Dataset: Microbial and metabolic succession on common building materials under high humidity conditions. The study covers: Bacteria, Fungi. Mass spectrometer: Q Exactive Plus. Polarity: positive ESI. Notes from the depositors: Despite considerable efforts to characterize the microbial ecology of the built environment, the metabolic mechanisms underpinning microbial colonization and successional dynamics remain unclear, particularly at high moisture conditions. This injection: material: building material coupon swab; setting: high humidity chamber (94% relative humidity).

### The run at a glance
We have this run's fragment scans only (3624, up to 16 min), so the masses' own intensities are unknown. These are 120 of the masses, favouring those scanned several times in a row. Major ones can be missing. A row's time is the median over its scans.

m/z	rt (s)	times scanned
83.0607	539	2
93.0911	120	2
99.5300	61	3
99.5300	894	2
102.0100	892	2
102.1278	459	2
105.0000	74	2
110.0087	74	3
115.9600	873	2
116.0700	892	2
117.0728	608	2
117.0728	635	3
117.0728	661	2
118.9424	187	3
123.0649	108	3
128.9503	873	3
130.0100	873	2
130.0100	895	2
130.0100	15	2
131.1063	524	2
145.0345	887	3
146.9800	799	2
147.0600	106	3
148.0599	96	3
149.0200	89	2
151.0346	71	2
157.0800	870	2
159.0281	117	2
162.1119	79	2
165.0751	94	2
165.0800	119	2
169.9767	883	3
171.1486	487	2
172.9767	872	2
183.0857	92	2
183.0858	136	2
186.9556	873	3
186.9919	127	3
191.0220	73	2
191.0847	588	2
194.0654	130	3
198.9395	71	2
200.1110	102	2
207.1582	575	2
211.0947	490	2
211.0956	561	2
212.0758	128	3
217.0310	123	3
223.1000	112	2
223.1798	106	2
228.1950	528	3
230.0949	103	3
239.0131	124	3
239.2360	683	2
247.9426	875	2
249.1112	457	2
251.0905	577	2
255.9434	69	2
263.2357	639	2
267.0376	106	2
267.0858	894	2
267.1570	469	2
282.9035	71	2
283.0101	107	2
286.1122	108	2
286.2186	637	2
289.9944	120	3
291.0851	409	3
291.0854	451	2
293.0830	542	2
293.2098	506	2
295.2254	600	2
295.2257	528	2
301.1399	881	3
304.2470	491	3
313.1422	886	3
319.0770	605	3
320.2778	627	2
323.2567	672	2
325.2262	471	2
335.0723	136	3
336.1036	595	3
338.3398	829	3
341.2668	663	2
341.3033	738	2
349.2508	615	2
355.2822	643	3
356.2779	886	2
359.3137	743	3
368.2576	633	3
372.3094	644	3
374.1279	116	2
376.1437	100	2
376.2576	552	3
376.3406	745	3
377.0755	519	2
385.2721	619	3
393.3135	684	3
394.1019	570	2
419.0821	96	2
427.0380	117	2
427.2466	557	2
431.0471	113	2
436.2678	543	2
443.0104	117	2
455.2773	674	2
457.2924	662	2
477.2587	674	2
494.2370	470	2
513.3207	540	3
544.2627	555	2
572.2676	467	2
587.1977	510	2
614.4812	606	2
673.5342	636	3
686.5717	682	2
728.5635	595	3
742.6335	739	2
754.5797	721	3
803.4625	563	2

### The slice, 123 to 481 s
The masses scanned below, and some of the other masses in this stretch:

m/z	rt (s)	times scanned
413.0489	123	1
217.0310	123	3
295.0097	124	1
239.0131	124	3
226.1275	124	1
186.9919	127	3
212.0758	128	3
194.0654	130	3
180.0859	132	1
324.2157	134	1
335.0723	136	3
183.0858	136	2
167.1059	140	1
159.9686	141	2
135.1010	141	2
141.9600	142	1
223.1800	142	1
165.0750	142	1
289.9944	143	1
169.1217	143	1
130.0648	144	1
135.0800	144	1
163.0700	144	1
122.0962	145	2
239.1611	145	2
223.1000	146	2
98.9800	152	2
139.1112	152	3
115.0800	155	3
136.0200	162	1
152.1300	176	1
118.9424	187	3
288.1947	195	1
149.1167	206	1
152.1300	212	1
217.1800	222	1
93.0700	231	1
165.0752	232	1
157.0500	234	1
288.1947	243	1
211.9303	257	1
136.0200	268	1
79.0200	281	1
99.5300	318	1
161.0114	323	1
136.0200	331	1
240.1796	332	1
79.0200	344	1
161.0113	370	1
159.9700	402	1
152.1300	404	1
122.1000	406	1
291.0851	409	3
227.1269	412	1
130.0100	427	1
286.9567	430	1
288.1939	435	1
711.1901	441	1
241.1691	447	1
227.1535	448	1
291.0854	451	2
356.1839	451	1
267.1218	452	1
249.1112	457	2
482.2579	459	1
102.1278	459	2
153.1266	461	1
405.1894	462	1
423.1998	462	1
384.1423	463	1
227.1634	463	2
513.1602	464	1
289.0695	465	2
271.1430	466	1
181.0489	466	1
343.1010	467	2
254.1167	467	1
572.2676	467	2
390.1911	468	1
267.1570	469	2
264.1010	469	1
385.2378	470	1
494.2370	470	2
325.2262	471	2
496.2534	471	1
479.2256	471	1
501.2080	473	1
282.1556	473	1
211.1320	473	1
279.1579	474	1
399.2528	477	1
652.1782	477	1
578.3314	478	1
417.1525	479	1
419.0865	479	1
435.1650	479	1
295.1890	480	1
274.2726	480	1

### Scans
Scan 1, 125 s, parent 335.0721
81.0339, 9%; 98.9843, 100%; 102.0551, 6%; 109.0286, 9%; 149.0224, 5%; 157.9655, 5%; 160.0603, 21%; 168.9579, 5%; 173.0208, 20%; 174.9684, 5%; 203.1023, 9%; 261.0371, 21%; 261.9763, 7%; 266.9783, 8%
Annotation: Precursor loses C6H10O5 to 173.0208. By mass alone: 109.0286 C6H5O2+, 102.0551 C4H8NO2+, 81.0339 C5H5O+. No confident formula. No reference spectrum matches.

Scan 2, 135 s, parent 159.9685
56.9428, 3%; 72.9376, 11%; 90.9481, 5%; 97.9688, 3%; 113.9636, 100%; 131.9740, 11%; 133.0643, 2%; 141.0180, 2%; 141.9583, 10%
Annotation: Reads as inorganic or metal-containing ion. Confidence 0.80.

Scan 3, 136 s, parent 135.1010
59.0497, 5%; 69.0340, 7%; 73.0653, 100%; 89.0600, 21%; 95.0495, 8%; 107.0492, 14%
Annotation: Likely 2-(2-Ethoxyethoxy)ethanol, CCOCCOCCO (C6H14O3, [M+H]+). Confidence 0.77. Likely class: Organooxygen compounds.
Peak assignments: 89.0600 = C4H9O2+ (loss of C2H6O); 73.0653 = C4H9O+ (piece *CCOCC); 69.0340 = C4H5O+; 59.0497 = C3H7O+ (loss of C3H8O2)
Ranked candidates for C6H14O3 [M+H]+: 2-(2-Ethoxyethoxy)ethanol, CCOCCOCCO 0.77; none of these 0.23

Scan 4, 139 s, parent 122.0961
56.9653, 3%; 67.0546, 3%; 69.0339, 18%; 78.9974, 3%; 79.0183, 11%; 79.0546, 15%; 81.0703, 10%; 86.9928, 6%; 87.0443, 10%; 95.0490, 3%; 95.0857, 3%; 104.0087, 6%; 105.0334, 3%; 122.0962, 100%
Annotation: Ion formula probably C8H12N+.

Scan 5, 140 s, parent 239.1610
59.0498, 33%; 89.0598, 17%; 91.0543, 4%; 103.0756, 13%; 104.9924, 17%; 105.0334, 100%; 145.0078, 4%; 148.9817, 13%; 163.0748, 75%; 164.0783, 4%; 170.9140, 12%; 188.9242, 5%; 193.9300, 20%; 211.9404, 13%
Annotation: Ion formula probably C12H24NaO3+. This ion alone may not settle the call.

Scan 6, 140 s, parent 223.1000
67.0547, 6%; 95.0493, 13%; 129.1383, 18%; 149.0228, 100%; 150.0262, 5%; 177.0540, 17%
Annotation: By mass alone: 67.0547 C5H7+. No confident formula. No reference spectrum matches.

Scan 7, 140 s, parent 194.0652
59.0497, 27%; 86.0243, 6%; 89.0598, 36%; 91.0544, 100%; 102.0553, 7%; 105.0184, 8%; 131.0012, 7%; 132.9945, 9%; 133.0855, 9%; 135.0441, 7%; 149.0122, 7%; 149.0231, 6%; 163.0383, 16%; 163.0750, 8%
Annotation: Ion formula probably C6H12NO6+.

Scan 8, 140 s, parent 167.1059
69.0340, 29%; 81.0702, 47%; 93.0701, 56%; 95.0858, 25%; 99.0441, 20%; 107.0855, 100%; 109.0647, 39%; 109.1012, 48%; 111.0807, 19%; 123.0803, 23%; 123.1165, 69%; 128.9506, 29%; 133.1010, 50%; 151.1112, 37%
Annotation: Ion C10H15O2+, likely [M+H]+ of C10H14O2; structure open. Confidence 0.75.
Peak assignments: 123.1165 = C9H15+ (loss of CO2); 123.0803 = C8H11O+ (loss of C2H4O); 111.0807 = C7H11O+ (loss of C3H4O); 109.1012 = C8H13+ (loss of C2H2O2); 109.0647 = C7H9O+ (loss of C3H6O); 107.0855 = C8H11+ (loss of C2H4O2); 99.0441 = C5H7O2+ (loss of C5H8); 95.0858 = C7H11+ (loss of C3H4O2); 93.0701 = C7H9+ (loss of C3H6O2); 81.0702 = C6H9+ (loss of C4H6O2); 69.0340 = C4H5O+ (loss of C6H10O)
Ranked candidates for C10H14O2 [M+H]+: Nepetalactone, CC1=COC(=O)C2C(C)CCC12 0.07; Wine lactone, CC1=CC2OC(=O)C(C)C2CC1 0.04; none of these 0.89

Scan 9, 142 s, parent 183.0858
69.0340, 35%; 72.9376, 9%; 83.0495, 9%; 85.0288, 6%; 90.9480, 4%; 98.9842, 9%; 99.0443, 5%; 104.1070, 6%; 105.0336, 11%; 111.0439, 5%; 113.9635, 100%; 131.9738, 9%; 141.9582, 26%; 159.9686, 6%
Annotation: Ion formula C6H15O6+; adduct and structure open. Some main peaks are unassigned, so the spectrum may be mixed.

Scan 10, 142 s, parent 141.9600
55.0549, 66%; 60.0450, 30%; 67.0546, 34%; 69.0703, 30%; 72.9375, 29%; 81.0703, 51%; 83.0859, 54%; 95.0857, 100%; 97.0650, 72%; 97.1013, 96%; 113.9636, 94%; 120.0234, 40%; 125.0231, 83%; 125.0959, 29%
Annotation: No confident formula. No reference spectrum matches.

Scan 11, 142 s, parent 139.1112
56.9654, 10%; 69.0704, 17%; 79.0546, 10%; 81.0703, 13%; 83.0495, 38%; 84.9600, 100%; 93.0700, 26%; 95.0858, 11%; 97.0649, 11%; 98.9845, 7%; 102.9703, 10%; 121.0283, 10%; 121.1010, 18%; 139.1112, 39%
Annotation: Ion formula C9H15O+; adduct and structure open. Confidence 1.00.
Peak assignments: 139.1112 = precursor; 121.1010 = C9H13+ (loss of H2O); 97.0649 = C6H9O+ (loss of C3H6); 95.0858 = C7H11+ (loss of C2H4O); 93.0700 = C7H9+ (loss of C2H6O); 83.0495 = C5H7O+ (loss of C4H8); 81.0703 = C6H9+ (loss of C3H6O); 79.0546 = C6H7+ (loss of C3H8O); 69.0704 = C5H9+ (loss of C4H6O)
Ranked candidates for C9H14O [M+H]+: Trans,cis-2,6-Nonadienal, CCC=CCCC=CC=O 0.14; 7-methyloct-6-en-1-yn-3-ol, C#CC(O)CCC=C(C)C 0.05; CC(C)C1C=CC(=O)CC1 0.05; none of these 0.76

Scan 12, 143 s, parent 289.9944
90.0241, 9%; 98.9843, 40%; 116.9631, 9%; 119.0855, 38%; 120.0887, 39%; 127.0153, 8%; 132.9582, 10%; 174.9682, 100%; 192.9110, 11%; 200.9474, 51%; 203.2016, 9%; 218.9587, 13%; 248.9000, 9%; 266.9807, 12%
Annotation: Reads as inorganic or metal-containing ion. Confidence 0.80.

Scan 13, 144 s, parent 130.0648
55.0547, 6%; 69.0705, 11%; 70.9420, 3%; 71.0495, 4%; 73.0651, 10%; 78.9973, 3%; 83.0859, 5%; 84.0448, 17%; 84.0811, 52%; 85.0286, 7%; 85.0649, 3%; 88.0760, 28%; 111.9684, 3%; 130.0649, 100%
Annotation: Ion formula probably C9H8N+. The call may need more than this one scan.

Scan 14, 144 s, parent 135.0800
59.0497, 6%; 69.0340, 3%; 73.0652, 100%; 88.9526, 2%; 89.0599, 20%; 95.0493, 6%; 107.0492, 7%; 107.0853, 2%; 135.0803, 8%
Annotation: Ion formula C9H11O+; adduct and structure open.

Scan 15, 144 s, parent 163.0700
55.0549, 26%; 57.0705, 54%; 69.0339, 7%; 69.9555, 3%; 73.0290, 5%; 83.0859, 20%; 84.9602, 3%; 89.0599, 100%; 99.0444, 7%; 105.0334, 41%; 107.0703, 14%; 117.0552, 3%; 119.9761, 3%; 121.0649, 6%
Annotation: By mass alone: 107.0703 C4H11O3+, 89.0599 C4H9O2+. No confident formula. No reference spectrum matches.

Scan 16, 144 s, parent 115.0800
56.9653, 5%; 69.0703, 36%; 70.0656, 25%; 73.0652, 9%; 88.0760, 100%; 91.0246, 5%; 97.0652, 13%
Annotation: No confident formula. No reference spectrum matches.

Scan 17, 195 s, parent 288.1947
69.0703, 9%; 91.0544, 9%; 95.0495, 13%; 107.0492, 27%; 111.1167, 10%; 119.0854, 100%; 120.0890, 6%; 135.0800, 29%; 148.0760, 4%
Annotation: Ion formula C18H26NO2+; adduct and structure open. Confidence 1.00. Likely class: Benzene and substituted derivatives.
Peak assignments: 135.0800 = C9H11O+; 119.0854 = C9H11+; 111.1167 = C8H15+; 107.0492 = C7H7O+; 95.0495 = C6H7O+; 91.0544 = C7H7+; 69.0703 = C5H9+

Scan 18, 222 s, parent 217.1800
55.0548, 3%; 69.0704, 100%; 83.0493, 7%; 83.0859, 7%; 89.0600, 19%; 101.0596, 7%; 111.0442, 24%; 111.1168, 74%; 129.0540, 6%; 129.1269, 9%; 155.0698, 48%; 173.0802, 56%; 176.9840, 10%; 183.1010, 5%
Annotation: Ion C12H25O3+, likely [M+H]+ of C12H24O3; structure open. Confidence 0.78.
Peak assignments: 129.1269 = C8H17O+ (loss of C4H8O2); 111.1168 = C8H15+; 101.0596 = C5H9O2+; 83.0859 = C6H11+; 83.0493 = C5H7O+; 69.0704 = C5H9+
Ranked candidates for C12H24O3 [M+H]+: CC(C)C(=O)OCC(C)(C)C(O)C(C)C 0.27; (1-hydroxy-2,2,4-trimethylpentan-3-yl) 2-methylpropanoate, CC(C)C(=O)OC(C(C)C)C(C)(C)CO 0.05; 3-hydroxy-2,4,4-trimethylpentyl 2-methylpropanoate, CC(C)C(=O)OCC(C)C(O)C(C)(C)C 0.03; none of these 0.65

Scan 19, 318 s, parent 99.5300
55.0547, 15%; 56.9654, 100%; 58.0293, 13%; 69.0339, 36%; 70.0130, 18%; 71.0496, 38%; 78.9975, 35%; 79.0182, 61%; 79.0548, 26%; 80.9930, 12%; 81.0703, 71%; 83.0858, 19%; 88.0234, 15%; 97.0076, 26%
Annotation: No confident formula. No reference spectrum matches.

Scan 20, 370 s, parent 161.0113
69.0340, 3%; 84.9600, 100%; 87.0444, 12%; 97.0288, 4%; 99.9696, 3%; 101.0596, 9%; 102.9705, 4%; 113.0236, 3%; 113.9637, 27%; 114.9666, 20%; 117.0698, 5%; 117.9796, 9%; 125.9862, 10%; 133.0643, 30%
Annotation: Reads as inorganic or metal-containing ion. Confidence 0.80.

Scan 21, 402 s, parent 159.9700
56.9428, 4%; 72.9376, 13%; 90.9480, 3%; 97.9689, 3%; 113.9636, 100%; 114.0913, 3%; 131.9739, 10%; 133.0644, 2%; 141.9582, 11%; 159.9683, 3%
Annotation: Reads as inorganic or metal-containing ion. Confidence 0.80.

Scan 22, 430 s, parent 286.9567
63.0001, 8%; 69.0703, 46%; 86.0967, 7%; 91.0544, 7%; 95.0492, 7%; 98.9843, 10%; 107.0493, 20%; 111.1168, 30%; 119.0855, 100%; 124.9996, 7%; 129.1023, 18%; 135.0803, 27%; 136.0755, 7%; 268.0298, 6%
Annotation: By mass alone: 86.0967 C5H12N+, 69.0703 C5H9+. No confident formula. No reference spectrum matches.

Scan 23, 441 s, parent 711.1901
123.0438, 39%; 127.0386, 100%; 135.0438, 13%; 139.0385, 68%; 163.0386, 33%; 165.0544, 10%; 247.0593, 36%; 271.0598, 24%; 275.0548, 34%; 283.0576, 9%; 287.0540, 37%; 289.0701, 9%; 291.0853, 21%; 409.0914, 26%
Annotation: Ion C35H35O16+, likely [M+H]+ of C35H34O16; structure open. Confidence 0.95. Likely class: Flavonoids.
Peak assignments: 409.0914 = C22H17O8+; 291.0853 = C15H15O6+; 289.0701 = C15H13O6+; 287.0540 = C15H11O6+; 275.0548 = C14H11O6+; 271.0598 = C15H11O5+; 247.0593 = C13H11O5+; 165.0544 = C9H9O3+; 163.0386 = C9H7O3+; 139.0385 = C7H7O3+; 135.0438 = C8H7O2+; 127.0386 = C6H7O3+; 123.0438 = C7H7O2+
Ranked candidates for C35H34O16 [M+H]+: Oc1cc(O)c2c(c1)OC(c1ccc(O)c(O)c1)C(OC1OCC(O)C(O)C1O)C2c1c(O)cc(O)c2c1OC(c1ccc(O)c(O)c1)C(O)C2 (in silico) 0.16; Oc1cc(O)c2c(c1)OC(c1ccc(O)c(O)c1)C(O)C2c1c(OC2OCC(O)C(O)C2O)cc(O)c2c1OC(c1ccc(O)c(O)c1)C(O)C2 0.06; none of these 0.78

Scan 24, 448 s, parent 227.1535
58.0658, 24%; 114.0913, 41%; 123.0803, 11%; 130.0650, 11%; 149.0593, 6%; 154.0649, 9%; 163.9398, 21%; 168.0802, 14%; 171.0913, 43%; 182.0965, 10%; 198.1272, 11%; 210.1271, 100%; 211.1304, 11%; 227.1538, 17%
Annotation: Ion C15H19N2+, likely [M+H]+ of C15H18N2; structure open. Confidence 0.98.
Peak assignments: 227.1538 = precursor; 210.1271 = C15H16N+ (loss of NH3); 198.1272 = C14H16N+ (loss of CH3N); 182.0965 = C13H12N+ (loss of C2H7N); 171.0913 = C11H11N2+ (loss of C4H8); 168.0802 = C12H10N+ (loss of C3H9N); 154.0649 = C11H8N+ (loss of C4H11N); 130.0650 = C9H8N+ (loss of C6H11N); 58.0658 = C3H8N+
Ranked candidates for C15H18N2 [M+H]+: CC(C)=CC1NCCc2c[nH]c3cccc1c23 0.16; none of these 0.84

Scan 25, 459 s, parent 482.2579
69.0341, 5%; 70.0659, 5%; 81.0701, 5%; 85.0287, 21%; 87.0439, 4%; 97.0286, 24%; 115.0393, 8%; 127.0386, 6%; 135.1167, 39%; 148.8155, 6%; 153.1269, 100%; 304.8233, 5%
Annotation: Ion C21H40NO11+, likely [M+NH4]+ of C21H36O11; structure open. Confidence 0.94.
Peak assignments: 153.1269 = C10H17O+; 135.1167 = C10H15+; 127.0386 = C6H7O3+; 115.0393 = C5H7O3+; 97.0286 = C5H5O2+; 85.0287 = C4H5O2+; 81.0701 = C6H9+; 69.0341 = C4H5O+
Ranked candidates for C21H36O11 [M+NH4]+: C=CC1(C)CCC(C(C)(C)OC2OC(COC3OCC(O)(CO)C3O)C(O)C(O)C2O)O1 0.13; CC1(C)C2CCC(O)(COC3OC(COC4OCC(O)(CO)C4O)C(O)C(O)C3O)C1C2 0.04; CC1(C)OC2(C)CCC1CC2OC1OC(COC2OCC(O)(CO)C2O)C(O)C(O)C1O 0.04; Linalool oxide D 3-[apiosyl-(1->6)-glucoside], C=CC1(C)CCC(OC2OC(COC3OCC(O)(CO)C3O)C(O)C(O)C2O)C(C)(C)O1 0.04; none of these 0.75

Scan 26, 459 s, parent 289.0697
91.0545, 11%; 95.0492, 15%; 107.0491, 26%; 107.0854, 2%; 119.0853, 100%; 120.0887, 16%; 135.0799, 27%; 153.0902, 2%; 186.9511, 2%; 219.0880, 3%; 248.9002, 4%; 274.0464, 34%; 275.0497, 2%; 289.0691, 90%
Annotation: Ion C15H13O6+, likely [M+H]+ of C15H12O6; structure open.

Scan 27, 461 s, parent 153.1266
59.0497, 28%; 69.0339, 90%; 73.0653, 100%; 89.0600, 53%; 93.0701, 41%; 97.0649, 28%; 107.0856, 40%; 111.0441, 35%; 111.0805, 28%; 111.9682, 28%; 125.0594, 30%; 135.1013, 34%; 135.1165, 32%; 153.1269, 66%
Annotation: Ion formula C10H17O+; adduct and structure open. Confidence 0.99.
Peak assignments: 153.1269 = precursor; 135.1165 = C10H15+ (loss of H2O); 111.0805 = C7H11O+ (loss of C3H6); 107.0856 = C8H11+ (loss of C2H6O); 97.0649 = C6H9O+ (loss of C4H8); 93.0701 = C7H9+ (loss of C3H8O); 73.0653 = C4H9O+ (loss of C6H8); 69.0339 = C4H5O+ (loss of C6H12); 59.0497 = C3H7O+ (loss of C7H10)

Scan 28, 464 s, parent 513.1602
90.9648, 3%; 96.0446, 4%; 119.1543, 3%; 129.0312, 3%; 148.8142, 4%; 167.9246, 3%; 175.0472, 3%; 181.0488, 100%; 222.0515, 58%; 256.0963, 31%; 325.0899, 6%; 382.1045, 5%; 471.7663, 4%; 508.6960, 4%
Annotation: Tentative formulas, best first: C24H25N4O9+ 0.09. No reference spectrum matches.

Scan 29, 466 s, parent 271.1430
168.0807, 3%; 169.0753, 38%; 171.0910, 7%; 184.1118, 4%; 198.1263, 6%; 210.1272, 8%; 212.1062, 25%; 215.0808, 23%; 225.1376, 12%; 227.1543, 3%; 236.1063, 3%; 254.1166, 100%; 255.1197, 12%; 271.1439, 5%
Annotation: Ion C16H19N2O2+, likely [M+H]+ of C16H18N2O2; structure open. Confidence 0.88.
Peak assignments: 271.1439 = precursor; 254.1166 = C16H16NO2+ (loss of NH3); 225.1376 = C15H17N2+ (loss of CH2O2); 215.0808 = C12H11N2O2+ (loss of C4H8); 212.1062 = C14H14NO+ (loss of C2H5NO); 210.1272 = C15H16N+ (loss of CH3NO2); 184.1118 = C13H14N+ (loss of C3H5NO2); 171.0910 = C11H11N2+; 169.0753 = C11H9N2+
Ranked candidates for C16H18N2O2 [M+H]+: clavicipitic acid, CC(C)=CC1NC(C(=O)O)Cc2c[nH]c3cccc1c23 0.24; CC1=CCc2cccc3[nH]cc(c23)CC(C(=O)O)NC1 0.05; CC(C)=CCc1cccc2c(CC(=N)C(=O)O)c[nH]c12 (in silico) 0.05; C=C(C)C=Cc1cccc2[nH]cc(CC(N)C(=O)O)c12 0.04; none of these 0.62

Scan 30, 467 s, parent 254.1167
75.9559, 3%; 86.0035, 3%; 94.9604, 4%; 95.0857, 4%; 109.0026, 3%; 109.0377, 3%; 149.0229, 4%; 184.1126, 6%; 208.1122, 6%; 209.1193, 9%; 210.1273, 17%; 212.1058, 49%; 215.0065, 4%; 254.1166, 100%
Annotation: Appears at about the same time as scan 29, and the two masses fit one molecule, C16H18N2O2, as [M+H]+ there and [M+H-NH3]+ here. That would make the ion C16H16NO2+.
Peak assignments: 254.1166 = precursor; 212.1058 = C14H14NO+ (loss of C2H2O); 210.1273 = C15H16N+ (loss of CO2); 209.1193 = C15H15N+•; 208.1122 = C15H14N+ (loss of CH2O2); 184.1126 = C13H14N+ (loss of C3H2O2); 95.0857 = C7H11+

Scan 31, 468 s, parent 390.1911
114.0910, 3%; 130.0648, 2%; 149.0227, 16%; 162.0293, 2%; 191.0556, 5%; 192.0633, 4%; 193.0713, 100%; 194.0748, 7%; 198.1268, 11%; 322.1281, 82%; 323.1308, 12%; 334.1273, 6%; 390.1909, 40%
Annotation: Putatively Roquefortine C (C22H23N5O2, [M+H]+): C=CC(C)(C)C12CC3C(O)=NC(=Cc4cnc[nH]4)C(=O)N3C1Nc1ccccc12. Class: Organoheterocyclic compounds / Indoles and derivatives.
Peak assignments: 390.1909 = precursor; 322.1281 = C17H16N5O2+ (piece *C12CC3C(O)=NC(=Cc4cnc[nH]4)C(=O)N3C1Nc1ccccc12); 198.1268 = C14H16N+; 193.0713 = C8H9N4O2+; 191.0556 = C8H7N4O2+; 162.0293 = C7H4N3O2+; 130.0648 = C9H8N+

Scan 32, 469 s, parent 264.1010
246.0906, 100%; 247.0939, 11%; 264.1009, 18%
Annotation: Ion formula C17H14NO2+; adduct and structure open. Confidence 0.99.
Peak assignments: 264.1009 = precursor; 246.0906 = C17H12NO+ (loss of H2O)

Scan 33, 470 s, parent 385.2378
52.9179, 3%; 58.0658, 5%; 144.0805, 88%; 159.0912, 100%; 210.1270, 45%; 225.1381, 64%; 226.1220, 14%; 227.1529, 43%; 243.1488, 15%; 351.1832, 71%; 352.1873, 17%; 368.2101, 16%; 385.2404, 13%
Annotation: Ion C25H29N4+, likely [M+H]+ of C25H28N4; structure open. Confidence 0.79.
Peak assignments: 385.2404 = precursor; 368.2101 = C25H26N3+ (loss of NH3); 227.1529 = C15H19N2+; 226.1220 = C13H14N4+•; 225.1381 = C15H17N2+; 210.1270 = C15H16N+; 159.0912 = C10H11N2+; 144.0805 = C10H10N+; 58.0658 = C3H8N+

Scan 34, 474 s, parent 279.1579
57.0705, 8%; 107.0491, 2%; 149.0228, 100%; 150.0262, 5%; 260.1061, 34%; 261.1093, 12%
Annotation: Ion C16H23O4+, likely [M+H]+ of C16H22O4; structure open. Confidence 0.95. Likely class: Benzene and substituted derivatives.
Peak assignments: 149.0228 = C8H5O3+; 57.0705 = C4H9+
Ranked candidates for C16H22O4 [M+H]+: Dibutyl phthalate, CCCCOC(=O)c1ccccc1C(=O)OCCCC 0.49; Diisobutyl phthalate, CC(C)COC(=O)c1ccccc1C(=O)OCC(C)C 0.11; MEHP, CCCCC(CC)COC(=O)c1ccccc1C(=O)O 0.04; Octyl hydrogen phthalate, CCCCCCCCOC(=O)c1ccccc1C(=O)O 0.04; none of these 0.32

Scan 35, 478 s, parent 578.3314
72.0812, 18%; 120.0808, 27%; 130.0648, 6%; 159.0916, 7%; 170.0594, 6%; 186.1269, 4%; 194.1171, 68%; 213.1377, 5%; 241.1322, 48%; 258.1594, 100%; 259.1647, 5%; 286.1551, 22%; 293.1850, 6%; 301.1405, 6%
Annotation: By mass alone: 159.0916 C10H11N2+, 130.0648 C9H8N+, 120.0808 C8H10N+, 72.0812 C4H10N+. No confident formula. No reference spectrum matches.

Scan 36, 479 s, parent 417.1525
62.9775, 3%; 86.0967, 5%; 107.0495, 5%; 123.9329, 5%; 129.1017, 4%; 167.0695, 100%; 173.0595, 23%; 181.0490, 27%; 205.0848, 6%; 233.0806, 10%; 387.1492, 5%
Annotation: Ion formula C22H25O8+; adduct and structure open. Confidence 0.99. Likely class: Furanoid lignans.
Peak assignments: 233.0806 = C13H13O4+; 205.0848 = C12H13O3+; 181.0490 = C9H9O4+; 173.0595 = C11H9O2+; 167.0695 = C9H11O3+; 107.0495 = C7H7O+
Ranked candidates for C22H26O9 [M+H-H2O]+: Ciwujiatone, COc1cc(C(=O)C2COC(c3cc(OC)c(O)c(OC)c3)C2CO)cc(OC)c1O 0.34; none of these 0.66

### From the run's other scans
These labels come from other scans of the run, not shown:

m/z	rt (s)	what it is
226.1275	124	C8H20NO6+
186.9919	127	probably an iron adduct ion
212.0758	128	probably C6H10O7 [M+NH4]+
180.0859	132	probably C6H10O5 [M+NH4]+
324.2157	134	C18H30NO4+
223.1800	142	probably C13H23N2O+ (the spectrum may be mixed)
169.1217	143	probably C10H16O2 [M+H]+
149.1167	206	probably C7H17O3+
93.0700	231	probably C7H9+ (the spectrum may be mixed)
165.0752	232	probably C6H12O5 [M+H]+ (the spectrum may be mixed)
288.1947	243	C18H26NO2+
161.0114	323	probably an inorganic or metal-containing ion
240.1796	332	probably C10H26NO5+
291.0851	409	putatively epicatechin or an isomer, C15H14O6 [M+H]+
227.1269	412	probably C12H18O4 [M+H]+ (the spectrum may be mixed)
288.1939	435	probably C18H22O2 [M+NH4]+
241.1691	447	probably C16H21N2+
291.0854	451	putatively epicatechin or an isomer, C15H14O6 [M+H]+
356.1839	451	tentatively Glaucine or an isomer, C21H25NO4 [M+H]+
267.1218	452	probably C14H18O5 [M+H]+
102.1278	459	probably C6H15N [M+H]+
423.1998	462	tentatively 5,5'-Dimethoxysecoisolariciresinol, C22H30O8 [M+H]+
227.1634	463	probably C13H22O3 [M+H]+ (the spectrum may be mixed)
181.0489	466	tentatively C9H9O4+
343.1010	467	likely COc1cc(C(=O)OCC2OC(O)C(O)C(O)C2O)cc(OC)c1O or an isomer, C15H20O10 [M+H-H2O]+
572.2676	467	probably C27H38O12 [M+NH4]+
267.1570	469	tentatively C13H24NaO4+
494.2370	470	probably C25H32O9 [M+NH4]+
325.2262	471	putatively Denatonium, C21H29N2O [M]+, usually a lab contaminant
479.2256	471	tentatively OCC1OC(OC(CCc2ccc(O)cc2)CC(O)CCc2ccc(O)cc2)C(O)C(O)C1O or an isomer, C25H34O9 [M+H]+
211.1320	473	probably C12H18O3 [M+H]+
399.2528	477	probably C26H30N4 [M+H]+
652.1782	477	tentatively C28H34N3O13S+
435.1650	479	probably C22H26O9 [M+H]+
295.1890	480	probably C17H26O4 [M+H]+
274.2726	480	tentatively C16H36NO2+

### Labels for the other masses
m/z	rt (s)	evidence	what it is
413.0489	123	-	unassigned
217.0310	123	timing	probably [M+Na]+ of the molecule that gives 212.0758 (C6H10O7)
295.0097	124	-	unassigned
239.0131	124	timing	probably [M+2Na-H]+ of the molecule that gives 212.0758 (C6H10O7)
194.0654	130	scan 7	tentatively C6H12NO6+
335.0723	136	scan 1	unassigned
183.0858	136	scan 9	probably C6H15O6+ (the spectrum may be mixed)
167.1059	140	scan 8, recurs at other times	probably C10H14O2 [M+H]+ (perhaps background, or a peak's tail)
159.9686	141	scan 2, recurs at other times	probably an inorganic or metal-containing ion (perhaps background, or a peak's tail)
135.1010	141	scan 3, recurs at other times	likely 2-(2-Ethoxyethoxy)ethanol, C6H14O3 [M+H]+, usually a lab contaminant (perhaps background, or a peak's tail)
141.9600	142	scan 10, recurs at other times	unassigned (perhaps background, or a peak's tail)
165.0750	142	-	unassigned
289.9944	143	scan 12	probably an inorganic or metal-containing ion
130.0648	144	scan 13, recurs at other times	tentatively C9H8N+ (perhaps background, or a peak's tail)
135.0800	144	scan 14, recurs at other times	probably C9H11O+ (perhaps background, or a peak's tail)
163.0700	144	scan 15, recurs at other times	unassigned (perhaps background, or a peak's tail)
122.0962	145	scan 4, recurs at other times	tentatively C8H12N+ (perhaps background, or a peak's tail)
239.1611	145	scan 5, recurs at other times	tentatively C12H24NaO3+ (perhaps background, or a peak's tail)
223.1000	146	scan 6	unassigned
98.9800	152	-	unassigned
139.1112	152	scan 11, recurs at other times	C9H15O+ (perhaps background, or a peak's tail)
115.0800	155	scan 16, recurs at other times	unassigned (perhaps background, or a peak's tail)
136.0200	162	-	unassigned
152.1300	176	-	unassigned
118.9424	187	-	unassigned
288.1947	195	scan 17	C18H26NO2+
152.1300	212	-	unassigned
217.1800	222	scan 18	probably C12H24O3 [M+H]+
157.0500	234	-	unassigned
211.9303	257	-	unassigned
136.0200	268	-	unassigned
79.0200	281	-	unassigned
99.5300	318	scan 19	unassigned
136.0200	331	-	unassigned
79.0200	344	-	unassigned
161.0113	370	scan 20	probably an inorganic or metal-containing ion
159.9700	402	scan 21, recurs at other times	probably an inorganic or metal-containing ion (perhaps background, or a peak's tail)
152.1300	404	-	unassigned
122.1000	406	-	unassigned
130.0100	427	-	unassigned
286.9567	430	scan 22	unassigned
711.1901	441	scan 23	probably C35H34O16 [M+H]+
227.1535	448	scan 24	probably C15H18N2 [M+H]+
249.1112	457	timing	probably [M+H-H2O]+ of the molecule that gives 267.1218 (C14H18O5)
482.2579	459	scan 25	probably C21H36O11 [M+NH4]+
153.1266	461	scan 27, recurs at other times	C10H17O+ (perhaps background, or a peak's tail)
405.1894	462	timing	probably [M+H-H2O]+ of the molecule that gives 423.1998 (tentatively 5,5'-Dimethoxysecoisolariciresinol)
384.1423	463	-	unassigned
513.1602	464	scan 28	unassigned
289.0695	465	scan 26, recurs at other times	probably C15H12O6 [M+H]+ (perhaps background, or a peak's tail)
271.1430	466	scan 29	probably C16H18N2O2 [M+H]+
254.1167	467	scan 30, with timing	probably [M+H-NH3]+ of the molecule that gives 271.1430 (C16H18N2O2)
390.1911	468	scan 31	putatively Roquefortine C, C22H23N5O2 [M+H]+
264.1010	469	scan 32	C17H14NO2+
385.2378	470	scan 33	probably C25H28N4 [M+H]+
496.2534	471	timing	probably [M+NH4]+ of the molecule that gives 479.2256 (C25H34O9)
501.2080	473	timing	probably [M+Na]+ of the molecule that gives 479.2256 (C25H34O9)
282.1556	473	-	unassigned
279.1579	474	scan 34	probably C16H22O4 [M+H]+
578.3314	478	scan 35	unassigned
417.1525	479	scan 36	C22H25O8+
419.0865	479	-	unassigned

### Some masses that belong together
- At 128 s, 3 masses probably come from one molecule, C6H10O7: 212.0758 [M+NH4]+, 217.0310 [M+Na]+ and 239.0131 [M+2Na-H]+.
- At 452 s, 2 masses probably come from one molecule, C14H18O5: 267.1218 [M+H]+ and 249.1112 [M+H-H2O]+.
- At 462 s, 2 masses probably come from one molecule, tentatively 5,5'-Dimethoxysecoisolariciresinol (C22H30O8): 423.1998 [M+H]+ and 405.1894 [M+H-H2O]+.
- At 466 s, 2 masses probably come from one molecule, C16H18N2O2: 271.1430 [M+H]+ and 254.1167 [M+H-NH3]+.
- At 471 s, 3 masses probably come from one molecule, tentatively OCC1OC(OC(CCc2ccc(O)cc2)CC(O)CCc2ccc(O)cc2)C(O)C(O)C1O or an isomer (C25H34O9): 479.2256 [M+H]+, 501.2080 [M+Na]+ and 496.2534 [M+NH4]+.